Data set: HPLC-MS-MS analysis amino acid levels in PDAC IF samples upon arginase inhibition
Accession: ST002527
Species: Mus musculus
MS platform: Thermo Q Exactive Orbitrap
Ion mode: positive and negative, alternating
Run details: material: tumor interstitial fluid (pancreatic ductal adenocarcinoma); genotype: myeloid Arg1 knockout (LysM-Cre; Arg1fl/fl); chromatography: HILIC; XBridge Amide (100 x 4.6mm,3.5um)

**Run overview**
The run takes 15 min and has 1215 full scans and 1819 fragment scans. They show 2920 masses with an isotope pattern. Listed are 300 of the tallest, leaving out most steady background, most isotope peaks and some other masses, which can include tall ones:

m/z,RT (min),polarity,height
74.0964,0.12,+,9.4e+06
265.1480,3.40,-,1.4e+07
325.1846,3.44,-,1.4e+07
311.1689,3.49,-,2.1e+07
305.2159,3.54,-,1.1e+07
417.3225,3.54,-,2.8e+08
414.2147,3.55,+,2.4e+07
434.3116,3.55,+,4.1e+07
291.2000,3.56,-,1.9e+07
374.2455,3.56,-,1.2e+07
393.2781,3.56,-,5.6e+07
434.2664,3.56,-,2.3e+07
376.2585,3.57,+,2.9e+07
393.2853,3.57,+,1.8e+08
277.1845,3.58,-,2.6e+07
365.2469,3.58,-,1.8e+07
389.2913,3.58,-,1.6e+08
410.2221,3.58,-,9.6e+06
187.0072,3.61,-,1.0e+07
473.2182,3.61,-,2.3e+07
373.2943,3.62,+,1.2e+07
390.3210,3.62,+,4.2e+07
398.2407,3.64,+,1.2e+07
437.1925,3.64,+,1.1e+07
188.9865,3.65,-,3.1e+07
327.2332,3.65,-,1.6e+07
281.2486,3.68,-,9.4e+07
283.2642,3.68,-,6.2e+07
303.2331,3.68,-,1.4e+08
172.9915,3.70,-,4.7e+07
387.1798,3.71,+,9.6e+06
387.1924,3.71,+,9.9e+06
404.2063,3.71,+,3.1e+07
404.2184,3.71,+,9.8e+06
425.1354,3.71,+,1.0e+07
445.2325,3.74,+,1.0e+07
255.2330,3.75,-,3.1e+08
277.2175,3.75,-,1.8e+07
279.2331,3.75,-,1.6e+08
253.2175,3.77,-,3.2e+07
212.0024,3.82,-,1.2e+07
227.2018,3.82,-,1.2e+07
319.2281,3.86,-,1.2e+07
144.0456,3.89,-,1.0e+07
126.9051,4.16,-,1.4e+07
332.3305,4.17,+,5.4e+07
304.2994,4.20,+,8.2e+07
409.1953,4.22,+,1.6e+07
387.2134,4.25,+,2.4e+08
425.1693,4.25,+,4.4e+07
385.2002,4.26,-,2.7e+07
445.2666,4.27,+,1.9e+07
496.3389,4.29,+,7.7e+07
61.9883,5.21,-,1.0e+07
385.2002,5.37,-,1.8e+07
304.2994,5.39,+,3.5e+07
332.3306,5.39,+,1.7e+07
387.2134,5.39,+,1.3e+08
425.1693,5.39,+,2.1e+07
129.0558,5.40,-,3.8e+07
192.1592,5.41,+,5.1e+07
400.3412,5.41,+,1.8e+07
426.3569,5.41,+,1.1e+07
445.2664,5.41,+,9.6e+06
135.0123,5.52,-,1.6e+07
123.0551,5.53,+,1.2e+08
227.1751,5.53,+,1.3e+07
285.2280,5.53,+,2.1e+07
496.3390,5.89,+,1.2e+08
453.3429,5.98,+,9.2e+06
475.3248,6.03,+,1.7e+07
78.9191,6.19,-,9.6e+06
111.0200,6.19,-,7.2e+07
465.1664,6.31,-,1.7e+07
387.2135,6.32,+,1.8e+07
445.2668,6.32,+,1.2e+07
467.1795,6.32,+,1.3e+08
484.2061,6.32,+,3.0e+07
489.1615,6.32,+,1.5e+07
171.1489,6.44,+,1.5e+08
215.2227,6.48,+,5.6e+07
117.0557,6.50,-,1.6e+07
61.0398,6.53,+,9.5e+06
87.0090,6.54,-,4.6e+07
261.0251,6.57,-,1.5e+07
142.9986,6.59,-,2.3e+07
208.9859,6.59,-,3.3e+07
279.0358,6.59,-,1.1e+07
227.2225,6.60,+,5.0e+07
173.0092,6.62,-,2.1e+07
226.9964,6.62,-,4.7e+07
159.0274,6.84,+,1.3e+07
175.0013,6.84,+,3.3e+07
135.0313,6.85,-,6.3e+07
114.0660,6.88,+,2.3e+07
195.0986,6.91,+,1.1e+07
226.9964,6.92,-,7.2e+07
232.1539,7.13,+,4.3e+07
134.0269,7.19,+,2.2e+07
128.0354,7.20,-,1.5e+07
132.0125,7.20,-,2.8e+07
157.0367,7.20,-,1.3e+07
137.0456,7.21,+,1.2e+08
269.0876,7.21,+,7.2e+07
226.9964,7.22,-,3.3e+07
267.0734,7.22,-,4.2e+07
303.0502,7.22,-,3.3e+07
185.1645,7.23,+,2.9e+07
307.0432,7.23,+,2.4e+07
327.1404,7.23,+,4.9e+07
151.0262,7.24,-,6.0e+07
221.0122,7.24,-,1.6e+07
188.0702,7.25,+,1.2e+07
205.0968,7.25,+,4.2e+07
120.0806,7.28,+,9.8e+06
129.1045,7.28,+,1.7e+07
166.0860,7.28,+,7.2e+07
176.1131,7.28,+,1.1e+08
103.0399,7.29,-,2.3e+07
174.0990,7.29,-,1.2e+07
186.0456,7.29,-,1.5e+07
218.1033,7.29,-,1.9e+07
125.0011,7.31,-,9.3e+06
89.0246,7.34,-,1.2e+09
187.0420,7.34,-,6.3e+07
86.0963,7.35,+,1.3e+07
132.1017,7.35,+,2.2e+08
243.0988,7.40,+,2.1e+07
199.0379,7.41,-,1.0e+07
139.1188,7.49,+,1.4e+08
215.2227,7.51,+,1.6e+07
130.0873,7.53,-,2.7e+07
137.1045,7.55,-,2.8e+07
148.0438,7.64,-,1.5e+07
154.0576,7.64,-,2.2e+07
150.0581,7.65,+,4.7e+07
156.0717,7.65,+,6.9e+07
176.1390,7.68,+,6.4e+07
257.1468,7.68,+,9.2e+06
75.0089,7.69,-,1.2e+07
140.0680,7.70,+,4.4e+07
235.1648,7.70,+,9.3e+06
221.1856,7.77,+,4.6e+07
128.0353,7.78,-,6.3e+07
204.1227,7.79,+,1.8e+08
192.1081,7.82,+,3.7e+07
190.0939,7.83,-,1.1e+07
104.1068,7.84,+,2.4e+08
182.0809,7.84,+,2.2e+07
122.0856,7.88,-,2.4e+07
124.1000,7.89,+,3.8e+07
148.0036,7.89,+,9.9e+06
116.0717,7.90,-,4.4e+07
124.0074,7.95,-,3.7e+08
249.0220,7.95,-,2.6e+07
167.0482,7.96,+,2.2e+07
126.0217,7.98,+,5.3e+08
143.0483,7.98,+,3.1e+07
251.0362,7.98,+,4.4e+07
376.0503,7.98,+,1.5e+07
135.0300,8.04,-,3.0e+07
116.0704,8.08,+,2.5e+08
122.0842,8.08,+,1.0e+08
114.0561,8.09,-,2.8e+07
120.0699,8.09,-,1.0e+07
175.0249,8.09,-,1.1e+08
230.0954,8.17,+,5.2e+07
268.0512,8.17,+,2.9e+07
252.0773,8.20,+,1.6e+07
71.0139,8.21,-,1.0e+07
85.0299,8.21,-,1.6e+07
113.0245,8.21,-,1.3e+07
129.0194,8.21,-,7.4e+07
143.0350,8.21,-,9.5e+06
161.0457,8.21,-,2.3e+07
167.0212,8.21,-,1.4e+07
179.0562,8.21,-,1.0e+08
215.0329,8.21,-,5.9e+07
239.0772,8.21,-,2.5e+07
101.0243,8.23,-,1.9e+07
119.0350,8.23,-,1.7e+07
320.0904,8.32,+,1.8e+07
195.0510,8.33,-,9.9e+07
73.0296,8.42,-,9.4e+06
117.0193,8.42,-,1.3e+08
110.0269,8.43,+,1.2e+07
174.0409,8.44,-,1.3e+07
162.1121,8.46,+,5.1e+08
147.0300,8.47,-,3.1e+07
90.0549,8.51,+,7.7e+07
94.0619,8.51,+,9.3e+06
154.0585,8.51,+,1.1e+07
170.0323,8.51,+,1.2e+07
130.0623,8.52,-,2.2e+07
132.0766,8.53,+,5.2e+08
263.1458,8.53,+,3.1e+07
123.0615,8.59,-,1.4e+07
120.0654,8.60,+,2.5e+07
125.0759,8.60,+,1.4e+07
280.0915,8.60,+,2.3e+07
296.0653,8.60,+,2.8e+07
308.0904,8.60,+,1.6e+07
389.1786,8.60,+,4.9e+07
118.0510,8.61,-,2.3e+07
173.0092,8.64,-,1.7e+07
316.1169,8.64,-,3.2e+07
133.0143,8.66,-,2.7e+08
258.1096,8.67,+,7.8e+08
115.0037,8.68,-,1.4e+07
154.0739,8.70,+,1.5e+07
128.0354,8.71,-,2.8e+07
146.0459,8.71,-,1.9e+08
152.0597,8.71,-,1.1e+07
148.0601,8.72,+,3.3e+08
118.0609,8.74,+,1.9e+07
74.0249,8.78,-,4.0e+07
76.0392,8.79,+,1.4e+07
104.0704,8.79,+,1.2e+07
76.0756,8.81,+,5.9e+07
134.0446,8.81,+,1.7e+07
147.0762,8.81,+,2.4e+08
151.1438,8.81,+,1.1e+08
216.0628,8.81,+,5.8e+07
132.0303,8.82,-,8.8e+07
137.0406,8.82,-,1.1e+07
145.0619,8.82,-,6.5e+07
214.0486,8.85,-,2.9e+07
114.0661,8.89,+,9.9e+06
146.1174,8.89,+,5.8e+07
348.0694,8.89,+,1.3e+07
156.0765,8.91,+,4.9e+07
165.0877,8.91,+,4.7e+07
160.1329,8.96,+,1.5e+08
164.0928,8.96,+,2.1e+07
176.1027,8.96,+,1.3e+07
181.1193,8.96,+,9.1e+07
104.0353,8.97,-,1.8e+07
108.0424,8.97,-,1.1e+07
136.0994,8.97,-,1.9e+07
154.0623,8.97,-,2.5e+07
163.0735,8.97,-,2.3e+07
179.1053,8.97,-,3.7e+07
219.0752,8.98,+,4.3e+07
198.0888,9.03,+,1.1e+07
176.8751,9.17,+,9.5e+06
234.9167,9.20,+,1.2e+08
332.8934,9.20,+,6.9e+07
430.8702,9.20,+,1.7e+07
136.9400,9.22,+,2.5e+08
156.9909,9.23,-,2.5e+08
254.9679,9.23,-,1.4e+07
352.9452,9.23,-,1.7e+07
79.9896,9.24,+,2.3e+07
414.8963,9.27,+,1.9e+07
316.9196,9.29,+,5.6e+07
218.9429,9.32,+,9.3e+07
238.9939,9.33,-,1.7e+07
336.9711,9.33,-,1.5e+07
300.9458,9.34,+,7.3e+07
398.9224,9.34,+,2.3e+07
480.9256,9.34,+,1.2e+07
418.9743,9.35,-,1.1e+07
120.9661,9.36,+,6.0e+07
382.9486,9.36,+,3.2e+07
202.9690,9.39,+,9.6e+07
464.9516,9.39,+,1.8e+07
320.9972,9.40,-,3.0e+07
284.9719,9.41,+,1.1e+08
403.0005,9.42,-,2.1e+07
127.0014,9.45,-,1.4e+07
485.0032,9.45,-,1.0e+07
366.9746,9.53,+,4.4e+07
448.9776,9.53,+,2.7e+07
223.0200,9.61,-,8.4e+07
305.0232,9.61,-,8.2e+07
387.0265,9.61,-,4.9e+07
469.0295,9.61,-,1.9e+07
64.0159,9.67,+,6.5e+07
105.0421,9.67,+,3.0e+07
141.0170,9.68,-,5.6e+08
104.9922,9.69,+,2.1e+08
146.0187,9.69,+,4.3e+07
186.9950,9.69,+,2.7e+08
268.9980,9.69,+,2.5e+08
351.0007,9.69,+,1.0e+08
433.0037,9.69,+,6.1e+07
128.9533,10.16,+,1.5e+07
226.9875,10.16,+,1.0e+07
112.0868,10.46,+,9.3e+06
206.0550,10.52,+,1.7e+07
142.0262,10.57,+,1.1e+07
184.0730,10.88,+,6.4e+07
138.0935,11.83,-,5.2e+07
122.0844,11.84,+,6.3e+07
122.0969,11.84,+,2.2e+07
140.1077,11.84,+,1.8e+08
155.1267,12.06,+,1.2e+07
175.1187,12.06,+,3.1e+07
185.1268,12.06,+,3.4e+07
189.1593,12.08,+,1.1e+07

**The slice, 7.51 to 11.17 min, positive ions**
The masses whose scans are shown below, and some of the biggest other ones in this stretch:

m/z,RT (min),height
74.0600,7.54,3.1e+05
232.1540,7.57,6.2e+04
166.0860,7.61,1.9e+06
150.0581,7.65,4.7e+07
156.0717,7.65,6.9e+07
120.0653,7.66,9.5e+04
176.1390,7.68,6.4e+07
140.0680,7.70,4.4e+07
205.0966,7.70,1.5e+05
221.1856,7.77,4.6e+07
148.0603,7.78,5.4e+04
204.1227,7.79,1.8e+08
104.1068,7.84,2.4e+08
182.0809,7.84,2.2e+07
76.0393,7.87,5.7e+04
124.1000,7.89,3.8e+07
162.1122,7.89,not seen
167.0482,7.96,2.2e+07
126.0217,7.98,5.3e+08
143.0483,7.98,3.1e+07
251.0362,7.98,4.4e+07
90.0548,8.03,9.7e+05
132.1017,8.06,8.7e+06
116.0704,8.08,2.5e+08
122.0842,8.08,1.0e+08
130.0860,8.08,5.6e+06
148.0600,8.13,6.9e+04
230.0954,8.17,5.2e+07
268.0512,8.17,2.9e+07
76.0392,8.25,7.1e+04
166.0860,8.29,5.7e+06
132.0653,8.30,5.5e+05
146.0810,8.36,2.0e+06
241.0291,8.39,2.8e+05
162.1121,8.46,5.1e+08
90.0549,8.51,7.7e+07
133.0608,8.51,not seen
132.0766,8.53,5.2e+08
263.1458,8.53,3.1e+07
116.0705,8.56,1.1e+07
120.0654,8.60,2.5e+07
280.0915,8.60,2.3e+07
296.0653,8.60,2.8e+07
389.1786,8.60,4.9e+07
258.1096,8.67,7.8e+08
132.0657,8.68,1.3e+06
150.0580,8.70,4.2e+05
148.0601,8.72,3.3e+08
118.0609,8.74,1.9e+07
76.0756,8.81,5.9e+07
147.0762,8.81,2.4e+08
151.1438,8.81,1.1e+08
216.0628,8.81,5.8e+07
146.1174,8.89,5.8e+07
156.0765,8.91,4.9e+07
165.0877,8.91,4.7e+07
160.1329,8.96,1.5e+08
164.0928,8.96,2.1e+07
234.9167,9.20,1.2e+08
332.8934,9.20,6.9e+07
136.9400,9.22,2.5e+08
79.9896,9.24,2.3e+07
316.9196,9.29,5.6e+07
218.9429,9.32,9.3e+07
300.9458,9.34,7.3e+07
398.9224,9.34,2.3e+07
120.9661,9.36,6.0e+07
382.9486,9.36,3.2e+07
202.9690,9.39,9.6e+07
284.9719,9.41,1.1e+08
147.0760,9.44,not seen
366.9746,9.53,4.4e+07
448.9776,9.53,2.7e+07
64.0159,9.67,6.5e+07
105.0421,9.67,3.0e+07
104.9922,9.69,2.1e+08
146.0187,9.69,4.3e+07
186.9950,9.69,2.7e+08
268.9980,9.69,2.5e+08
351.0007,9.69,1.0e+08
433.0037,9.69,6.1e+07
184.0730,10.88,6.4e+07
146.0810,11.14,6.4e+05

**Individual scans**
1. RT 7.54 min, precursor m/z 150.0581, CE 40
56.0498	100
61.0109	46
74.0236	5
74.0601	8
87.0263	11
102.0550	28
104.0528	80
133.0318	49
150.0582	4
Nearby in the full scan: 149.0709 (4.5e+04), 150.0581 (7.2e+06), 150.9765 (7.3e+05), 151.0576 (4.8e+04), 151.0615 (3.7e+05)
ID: Putatively Methionine (C5H11NO2S, [M+H]+): CSCCC(N)C(=O)O Stereochemistry is not determined. Compound class: Organic acids and derivatives > Carboxylic acids and derivatives.
Peak assignments:
56.0498 = C3H6N+
61.0109 = C2H5S+
74.0236 = C2H4NO2+
74.0601 = C3H8NO+
87.0263 = C4H7S+
102.0550 = C4H8NO2+
104.0528 = C4H10NS+
133.0318 = C5H9O2S+
150.0582 = C5H12NO2S+ (precursor)

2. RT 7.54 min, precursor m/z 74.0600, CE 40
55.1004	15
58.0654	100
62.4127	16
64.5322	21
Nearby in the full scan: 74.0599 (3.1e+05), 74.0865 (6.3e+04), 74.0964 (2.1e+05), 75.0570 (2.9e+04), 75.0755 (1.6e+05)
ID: The ion is C3H8NO+. Possibly formed in the source.

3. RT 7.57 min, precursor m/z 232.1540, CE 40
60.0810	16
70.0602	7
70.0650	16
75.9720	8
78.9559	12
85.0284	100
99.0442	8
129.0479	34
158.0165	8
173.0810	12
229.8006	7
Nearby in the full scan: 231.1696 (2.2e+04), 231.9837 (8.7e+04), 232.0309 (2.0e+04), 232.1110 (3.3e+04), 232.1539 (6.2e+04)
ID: The ion is C11H22NO4+.
Peak assignments:
60.0810 = C3H10N+
70.0650 = C4H8N+
85.0284 = C4H5O2+
99.0442 = C5H7O2+
173.0810 = C8H13O4+

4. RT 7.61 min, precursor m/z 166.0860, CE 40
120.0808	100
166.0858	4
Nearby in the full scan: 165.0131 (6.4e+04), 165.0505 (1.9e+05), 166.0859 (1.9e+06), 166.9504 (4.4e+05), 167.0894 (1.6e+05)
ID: Phenylalanine, NC(Cc1ccccc1)C(=O)O; C9H11NO2, [M+H]+. No standard was run. Likely class: Carboxylic acids and derivatives.
Candidates for C9H11NO2 [M+H]+, with the chance of each:
Phenylalanine, NC(Cc1ccccc1)C(=O)O (0.94)
not listed (0.06)
Peak assignments:
120.0808 = C8H10N+ phenylalanine immonium
166.0858 = C9H12NO2+ (precursor)

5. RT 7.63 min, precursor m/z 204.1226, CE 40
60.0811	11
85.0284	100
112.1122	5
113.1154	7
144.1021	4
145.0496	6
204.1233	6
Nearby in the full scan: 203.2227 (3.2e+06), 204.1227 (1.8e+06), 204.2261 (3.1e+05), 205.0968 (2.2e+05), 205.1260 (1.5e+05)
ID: The ion is C9H18NO4+. Likely class: Carboxylic acids and derivatives.
Peak assignments:
60.0811 = C3H10N+
85.0284 = C4H5O2+
112.1122 = C7H14N+
144.1021 = C7H14NO2+
145.0496 = C6H9O4+
204.1233 = C9H18NO4+ (precursor)

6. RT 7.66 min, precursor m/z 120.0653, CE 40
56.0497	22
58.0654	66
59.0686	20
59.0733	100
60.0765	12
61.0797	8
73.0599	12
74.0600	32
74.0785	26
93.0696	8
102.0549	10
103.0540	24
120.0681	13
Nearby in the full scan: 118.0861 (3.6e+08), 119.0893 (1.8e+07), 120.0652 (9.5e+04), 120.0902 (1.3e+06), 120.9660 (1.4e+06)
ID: Likely formula C4H9NO3 ([M+H]+, ion C4H10NO3+). Likely class: Carboxylic acids and derivatives.
Candidates for C4H9NO3 [M+H]+, with the chance of each:
threonine, CC(O)C(N)C(=O)O (0.38)
N-Methylserine, CNC(CO)C(=O)O (0.04)
not listed (0.58)
Peak assignments:
56.0497 = C3H6N+
58.0654 = C3H8N+
74.0600 = C3H8NO+
102.0549 = C4H8NO2+

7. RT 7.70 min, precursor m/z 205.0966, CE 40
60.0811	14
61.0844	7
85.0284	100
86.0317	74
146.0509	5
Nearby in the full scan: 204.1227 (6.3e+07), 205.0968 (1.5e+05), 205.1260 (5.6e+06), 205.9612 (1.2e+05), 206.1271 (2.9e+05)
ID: Likely Tryptophan, NC(Cc1c[nH]c2ccccc12)C(=O)O (C11H12N2O2, [M+H]+). A better scan would help confirm this. The spectrum may be mixed.
Candidates for C11H12N2O2 [M+H]+, with the chance of each:
Tryptophan, NC(Cc1c[nH]c2ccccc12)C(=O)O (0.82)
not listed (0.18)
Peak assignments:
85.0284 = C4H5O2+

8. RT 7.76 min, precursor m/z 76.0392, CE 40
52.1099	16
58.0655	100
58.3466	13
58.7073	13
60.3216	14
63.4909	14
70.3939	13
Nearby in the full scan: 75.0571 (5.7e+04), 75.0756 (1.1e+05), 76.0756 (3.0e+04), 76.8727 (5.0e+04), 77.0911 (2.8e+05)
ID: Tentative composition C2H6NO2+. A better scan would help confirm this. Much of the strong signal is not assigned to this ion.

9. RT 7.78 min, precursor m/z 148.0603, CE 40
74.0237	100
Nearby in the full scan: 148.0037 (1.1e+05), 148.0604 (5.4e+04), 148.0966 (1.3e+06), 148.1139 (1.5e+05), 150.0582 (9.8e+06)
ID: Likely formula C5H9NO4 ([M+H]+, ion C5H10NO4+). Likely class: Carboxylic acids and derivatives.
Candidates for C5H9NO4 [M+H]+, with the chance of each:
threo-beta-Methylaspartic acid, CC(C(=O)O)C(N)C(=O)O (0.49)
5-Hydroxy-4-oxo-norvaline, NC(CC(=O)CO)C(=O)O (0.22)
2-amino-4-hydroxy-3-oxopentanoic acid, CC(O)C(=O)C(N)C(=O)O (0.11)
COC(=O)CC(N)C(=O)O (0.10)
not listed (0.08)
Peak assignments:
74.0237 = C2H4NO2+

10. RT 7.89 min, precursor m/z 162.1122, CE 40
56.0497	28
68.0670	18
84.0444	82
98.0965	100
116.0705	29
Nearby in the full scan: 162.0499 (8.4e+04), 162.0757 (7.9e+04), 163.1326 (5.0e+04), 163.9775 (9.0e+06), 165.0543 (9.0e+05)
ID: The ion is C7H16NO3+.
Peak assignments:
56.0497 = C3H6N+
84.0444 = C4H6NO+
98.0965 = C6H12N+
116.0705 = C5H10NO2+

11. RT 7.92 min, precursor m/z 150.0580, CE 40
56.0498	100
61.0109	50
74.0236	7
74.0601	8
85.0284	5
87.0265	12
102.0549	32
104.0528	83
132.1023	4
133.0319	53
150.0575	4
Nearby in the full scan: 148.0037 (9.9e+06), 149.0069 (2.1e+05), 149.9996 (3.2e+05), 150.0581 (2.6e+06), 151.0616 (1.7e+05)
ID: Level 2: Methionine | C5H11NO2S | [M+H]+ | CSCCC(N)C(=O)O.
Peak assignments:
56.0498 = C3H6N+
61.0109 = C2H5S+
74.0236 = C2H4NO2+
74.0601 = C3H8NO+
85.0284 = C4H5O2+
87.0265 = C4H7S+
102.0549 = C4H8NO2+
104.0528 = C4H10NS+
133.0319 = C5H9O2S+
150.0575 = C5H12NO2S+ (precursor)

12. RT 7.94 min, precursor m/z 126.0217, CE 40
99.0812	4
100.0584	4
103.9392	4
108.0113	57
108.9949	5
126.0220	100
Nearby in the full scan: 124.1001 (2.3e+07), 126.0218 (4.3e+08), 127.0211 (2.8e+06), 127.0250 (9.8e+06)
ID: Likely Taurine, NCCS(=O)(=O)O (C2H7NO3S, [M+H]+). Likely class: Organic sulfonic acids and derivatives.
Candidates for C2H7NO3S [M+H]+, with the chance of each:
Taurine, NCCS(=O)(=O)O (0.72)
not listed (0.28)
Peak assignments:
108.0113 = C2H6NO2S+
108.9949 = C2H5O3S+
126.0220 = C2H8NO3S+ (precursor)

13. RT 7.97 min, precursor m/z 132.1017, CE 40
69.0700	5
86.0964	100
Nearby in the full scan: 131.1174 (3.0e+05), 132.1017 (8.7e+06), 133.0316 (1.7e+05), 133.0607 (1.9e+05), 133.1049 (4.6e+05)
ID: Likely formula C6H13NO2 ([M+H]+, ion C6H14NO2+). Likely class: Carboxylic acids and derivatives.
Candidates for C6H13NO2 [M+H]+, with the chance of each:
Leucine, CC(C)CC(N)C(=O)O (0.36)
Isoleucine, CCC(C)C(N)C(=O)O (0.10)
Norleucine, CCCCC(N)C(=O)O (0.04)
not listed (0.50)
Peak assignments:
69.0700 = C5H9+
86.0964 = C5H12N+

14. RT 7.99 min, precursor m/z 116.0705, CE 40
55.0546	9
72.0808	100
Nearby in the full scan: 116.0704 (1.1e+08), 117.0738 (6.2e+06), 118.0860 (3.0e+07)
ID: The ion is C5H10NO2+.
Peak assignments:
55.0546 = C4H7+
72.0808 = C4H10N+

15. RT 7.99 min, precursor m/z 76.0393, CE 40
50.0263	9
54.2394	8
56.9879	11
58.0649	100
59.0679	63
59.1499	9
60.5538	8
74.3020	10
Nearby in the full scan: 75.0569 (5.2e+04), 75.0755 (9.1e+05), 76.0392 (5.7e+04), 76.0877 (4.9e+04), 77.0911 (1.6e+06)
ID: Tentative composition C2H6NO2+. Much of the strong signal is not assigned to this ion.

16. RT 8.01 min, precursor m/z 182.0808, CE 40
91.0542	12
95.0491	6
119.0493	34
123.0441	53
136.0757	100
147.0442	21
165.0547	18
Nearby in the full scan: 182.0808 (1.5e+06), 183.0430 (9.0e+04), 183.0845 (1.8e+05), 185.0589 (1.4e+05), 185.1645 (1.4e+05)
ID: Neutral formula C9H11NO3 ([M+H]+); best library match Tyrosine, SMILES NC(Cc1ccc(O)cc1)C(=O)O.
Peak assignments:
91.0542 = C7H7+
95.0491 = C6H7O+
119.0493 = C8H7O+
123.0441 = C7H7O2+
136.0757 = C8H10NO+
147.0442 = C9H7O2+
165.0547 = C9H9O3+

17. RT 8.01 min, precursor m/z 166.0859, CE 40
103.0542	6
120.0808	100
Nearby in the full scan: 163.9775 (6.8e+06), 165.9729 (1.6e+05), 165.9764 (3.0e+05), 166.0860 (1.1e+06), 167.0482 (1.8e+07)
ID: Phenylalanine, NC(Cc1ccccc1)C(=O)O; C9H11NO2, [M+H]+. No standard was run. Likely class: Carboxylic acids and derivatives.
Candidates for C9H11NO2 [M+H]+, with the chance of each:
Phenylalanine, NC(Cc1ccccc1)C(=O)O (0.94)
not listed (0.06)
Peak assignments:
103.0542 = C8H7+
120.0808 = C8H10N+ phenylalanine immonium

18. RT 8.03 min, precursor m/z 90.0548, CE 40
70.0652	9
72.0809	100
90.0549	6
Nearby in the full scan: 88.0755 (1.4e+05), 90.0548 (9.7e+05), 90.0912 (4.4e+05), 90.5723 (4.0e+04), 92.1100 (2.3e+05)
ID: The ion is C3H8NO2+. Much of the strong signal is not assigned to this ion.

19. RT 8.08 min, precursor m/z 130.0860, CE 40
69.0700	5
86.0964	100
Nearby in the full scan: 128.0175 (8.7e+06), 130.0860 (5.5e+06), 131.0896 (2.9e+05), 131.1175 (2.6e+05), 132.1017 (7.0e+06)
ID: The ion is C6H12NO2+.
Peak assignments:
69.0700 = C5H9+
86.0964 = C5H12N+

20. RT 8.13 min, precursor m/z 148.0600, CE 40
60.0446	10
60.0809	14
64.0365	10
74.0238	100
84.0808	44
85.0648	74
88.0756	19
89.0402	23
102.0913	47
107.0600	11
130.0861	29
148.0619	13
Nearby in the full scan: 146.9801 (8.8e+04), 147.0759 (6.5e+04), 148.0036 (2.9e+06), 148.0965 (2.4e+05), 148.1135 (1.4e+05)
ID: Likely formula C5H9NO4 ([M+H]+, ion C5H10NO4+). The spectrum may be mixed.

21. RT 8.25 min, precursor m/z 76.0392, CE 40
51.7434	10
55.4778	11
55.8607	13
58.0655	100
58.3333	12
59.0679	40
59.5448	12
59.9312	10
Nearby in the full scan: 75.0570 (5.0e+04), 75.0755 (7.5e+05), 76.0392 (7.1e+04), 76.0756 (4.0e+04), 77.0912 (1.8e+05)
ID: The ion is C2H6NO2+. Much of the strong signal is not assigned to this ion.

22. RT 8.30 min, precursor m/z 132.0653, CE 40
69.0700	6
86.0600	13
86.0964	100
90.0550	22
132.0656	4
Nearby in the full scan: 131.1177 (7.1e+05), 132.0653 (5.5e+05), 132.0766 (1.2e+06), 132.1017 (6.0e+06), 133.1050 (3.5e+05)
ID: Likely formula C5H9NO3 ([M+H]+, ion C5H10NO3+). Much of the strong signal is not assigned to this ion. The spectrum may be mixed.

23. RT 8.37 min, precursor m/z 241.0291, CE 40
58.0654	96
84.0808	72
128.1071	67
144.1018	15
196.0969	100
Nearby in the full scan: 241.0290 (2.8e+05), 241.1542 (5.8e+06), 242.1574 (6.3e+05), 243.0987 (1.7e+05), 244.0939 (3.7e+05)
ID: Tentative composition C11H11Cl2N2+. The spectrum may be mixed.

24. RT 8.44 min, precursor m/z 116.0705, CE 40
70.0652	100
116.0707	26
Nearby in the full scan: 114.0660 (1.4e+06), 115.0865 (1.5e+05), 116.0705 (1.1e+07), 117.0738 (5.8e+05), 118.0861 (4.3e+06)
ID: The ion is C5H10NO2+. A better scan would help confirm this.
Peak assignments:
70.0652 = C4H8N+
116.0707 = C5H10NO2+ (precursor)

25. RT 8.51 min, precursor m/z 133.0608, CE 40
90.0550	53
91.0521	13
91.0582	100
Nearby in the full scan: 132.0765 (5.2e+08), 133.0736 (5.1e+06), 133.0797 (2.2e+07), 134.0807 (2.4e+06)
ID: The ion is C4H9N2O3+.

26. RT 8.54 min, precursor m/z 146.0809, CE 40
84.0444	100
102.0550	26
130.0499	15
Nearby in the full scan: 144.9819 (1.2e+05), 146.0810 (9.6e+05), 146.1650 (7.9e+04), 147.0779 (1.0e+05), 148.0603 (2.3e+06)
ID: The ion is C6H12NO3+. Likely class: Carboxylic acids and derivatives.
Peak assignments:
84.0444 = C4H6NO+
102.0550 = C4H8NO2+
130.0499 = C5H8NO3+

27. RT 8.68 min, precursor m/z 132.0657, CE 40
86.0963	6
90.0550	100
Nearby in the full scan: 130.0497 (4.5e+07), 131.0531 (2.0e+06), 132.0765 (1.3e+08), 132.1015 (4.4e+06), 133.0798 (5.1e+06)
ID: Likely formula C5H9NO3 ([M+H]+, ion C5H10NO3+). Likely class: Carboxylic acids and derivatives.
Candidates for C5H9NO3 [M+H]+, with the chance of each:
N-acetylalanine, CC(=O)NC(C)C(=O)O (0.28)
not listed (0.72)
Peak assignments:
90.0550 = C3H8NO2+

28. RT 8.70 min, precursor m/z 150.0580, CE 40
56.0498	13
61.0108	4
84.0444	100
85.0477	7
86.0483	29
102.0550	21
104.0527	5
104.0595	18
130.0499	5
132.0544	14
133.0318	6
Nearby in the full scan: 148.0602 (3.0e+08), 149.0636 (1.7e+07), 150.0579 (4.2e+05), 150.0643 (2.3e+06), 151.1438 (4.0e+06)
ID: The ion is C5H12NO2S+.
Peak assignments:
56.0498 = C3H6N+
61.0108 = C2H5S+
84.0444 = C4H6NO+
102.0550 = C4H8NO2+
104.0527 = C4H10NS+
133.0318 = C5H9O2S+

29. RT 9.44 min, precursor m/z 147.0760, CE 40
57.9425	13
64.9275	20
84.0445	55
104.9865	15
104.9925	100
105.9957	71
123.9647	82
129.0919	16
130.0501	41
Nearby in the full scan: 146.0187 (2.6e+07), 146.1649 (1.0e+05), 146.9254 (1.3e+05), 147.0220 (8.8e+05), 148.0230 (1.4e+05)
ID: The ion is C5H11N2O3+. Much of the strong signal is not assigned to this ion.

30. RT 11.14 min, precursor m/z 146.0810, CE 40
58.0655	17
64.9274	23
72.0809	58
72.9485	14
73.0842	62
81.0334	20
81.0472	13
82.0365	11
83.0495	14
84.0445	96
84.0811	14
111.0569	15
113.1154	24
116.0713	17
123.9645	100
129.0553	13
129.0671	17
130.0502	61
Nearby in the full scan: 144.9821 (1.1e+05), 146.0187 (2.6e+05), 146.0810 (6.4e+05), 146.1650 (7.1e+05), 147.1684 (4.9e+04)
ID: The ion is C6H12NO3+. The spectrum may be mixed.
Peak assignments:
58.0655 = C3H8N+
72.0809 = C4H10N+
81.0334 = C5H5O+
83.0495 = C5H7O+
84.0445 = C4H6NO+
84.0811 = C5H10N+
116.0713 = C5H10NO2+
129.0553 = C6H9O3+
130.0502 = C5H8NO3+

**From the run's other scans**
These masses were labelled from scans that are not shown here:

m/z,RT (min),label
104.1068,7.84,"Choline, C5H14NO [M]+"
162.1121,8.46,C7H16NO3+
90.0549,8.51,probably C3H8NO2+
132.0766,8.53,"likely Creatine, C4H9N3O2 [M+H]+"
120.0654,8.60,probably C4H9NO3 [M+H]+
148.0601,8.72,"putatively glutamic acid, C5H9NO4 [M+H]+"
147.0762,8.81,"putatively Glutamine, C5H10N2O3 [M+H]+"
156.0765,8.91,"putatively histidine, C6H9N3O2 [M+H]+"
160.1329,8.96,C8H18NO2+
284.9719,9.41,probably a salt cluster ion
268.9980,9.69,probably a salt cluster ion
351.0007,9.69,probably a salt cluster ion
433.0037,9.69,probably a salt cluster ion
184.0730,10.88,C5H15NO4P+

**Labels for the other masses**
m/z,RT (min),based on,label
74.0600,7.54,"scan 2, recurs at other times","probably C3H8NO+ (perhaps background, or a peak's tail)"
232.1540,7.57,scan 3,C11H22NO4+
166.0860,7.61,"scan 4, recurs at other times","Phenylalanine, C9H11NO2 [M+H]+ (perhaps background, or a peak's tail)"
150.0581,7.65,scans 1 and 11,"putatively Methionine, C5H11NO2S [M+H]+"
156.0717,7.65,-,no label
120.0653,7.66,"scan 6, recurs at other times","probably C4H9NO3 [M+H]+ (perhaps background, or a peak's tail)"
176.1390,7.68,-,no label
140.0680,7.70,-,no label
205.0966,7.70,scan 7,"likely Tryptophan, C11H12N2O2 [M+H]+ (the spectrum may be mixed)"
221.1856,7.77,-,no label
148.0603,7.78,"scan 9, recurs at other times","probably C5H9NO4 [M+H]+ (perhaps background, or a peak's tail)"
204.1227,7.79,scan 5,C9H18NO4+
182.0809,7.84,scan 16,"putatively Tyrosine, C9H11NO3 [M+H]+"
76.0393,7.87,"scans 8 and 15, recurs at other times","tentatively C2H6NO2+ (the spectrum may be mixed) (perhaps background, or a peak's tail)"
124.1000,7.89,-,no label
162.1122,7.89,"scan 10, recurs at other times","C7H16NO3+ (not in the survey scan, so doubtful) (perhaps background, or a peak's tail)"
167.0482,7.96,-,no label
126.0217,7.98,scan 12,"likely Taurine, C2H7NO3S [M+H]+"
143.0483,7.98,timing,probably [M+NH4]+ of the molecule that gives 126.0217 (likely Taurine)
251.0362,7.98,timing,probably [2M+H]+ of the molecule that gives 126.0217 (likely Taurine)
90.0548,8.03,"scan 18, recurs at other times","probably C3H8NO2+ (the spectrum may be mixed) (perhaps background, or a peak's tail)"
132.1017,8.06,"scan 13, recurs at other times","probably C6H13NO2 [M+H]+ (perhaps background, or a peak's tail)"
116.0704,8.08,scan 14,C5H10NO2+
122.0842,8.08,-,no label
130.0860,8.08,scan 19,C6H12NO2+
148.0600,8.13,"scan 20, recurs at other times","probably C5H9NO4 [M+H]+ (the spectrum may be mixed) (perhaps background, or a peak's tail)"
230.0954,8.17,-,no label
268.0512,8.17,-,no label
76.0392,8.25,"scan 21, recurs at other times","probably C2H6NO2+ (the spectrum may be mixed) (perhaps background, or a peak's tail)"
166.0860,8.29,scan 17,"Phenylalanine, C9H11NO2 [M+H]+"
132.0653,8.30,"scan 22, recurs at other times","probably C5H9NO3 [M+H]+ (the spectrum may be mixed) (perhaps background, or a peak's tail)"
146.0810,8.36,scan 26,C6H12NO3+
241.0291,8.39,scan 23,tentatively C11H11Cl2N2+ (the spectrum may be mixed)
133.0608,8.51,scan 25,"probably C4H9N2O3+ (not in the survey scan, so doubtful)"
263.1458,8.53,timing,probably [2M+H]+ of the molecule that gives 132.0766 (likely Creatine)
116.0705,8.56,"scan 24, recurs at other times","probably C5H10NO2+ (perhaps background, or a peak's tail)"
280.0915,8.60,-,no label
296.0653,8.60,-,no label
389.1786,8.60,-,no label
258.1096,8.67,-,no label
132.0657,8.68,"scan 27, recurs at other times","probably C5H9NO3 [M+H]+ (perhaps background, or a peak's tail)"
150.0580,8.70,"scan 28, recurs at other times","C5H12NO2S+ (perhaps background, or a peak's tail)"
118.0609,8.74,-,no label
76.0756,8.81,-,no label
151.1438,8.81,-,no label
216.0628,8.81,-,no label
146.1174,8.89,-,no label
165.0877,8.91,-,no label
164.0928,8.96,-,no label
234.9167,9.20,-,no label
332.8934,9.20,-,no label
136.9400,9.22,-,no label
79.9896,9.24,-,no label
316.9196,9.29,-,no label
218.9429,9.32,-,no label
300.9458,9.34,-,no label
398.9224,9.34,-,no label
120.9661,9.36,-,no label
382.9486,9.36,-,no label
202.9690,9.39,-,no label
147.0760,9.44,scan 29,"probably C5H11N2O3+ (the spectrum may be mixed) (not in the survey scan, so doubtful)"
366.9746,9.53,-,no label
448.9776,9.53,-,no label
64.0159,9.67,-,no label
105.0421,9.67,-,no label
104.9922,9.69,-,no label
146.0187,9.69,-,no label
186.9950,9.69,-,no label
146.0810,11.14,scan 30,C6H12NO3+ (the spectrum may be mixed)

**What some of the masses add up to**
- At 7.98 min, 3 masses probably come from one molecule, likely Taurine (C2H7NO3S): 126.0217 [M+H]+, 143.0483 [M+NH4]+ and 251.0362 [2M+H]+.
- At 8.53 min, 2 masses probably come from one molecule, likely Creatine (C4H9N3O2): 132.0766 [M+H]+ and 263.1458 [2M+H]+.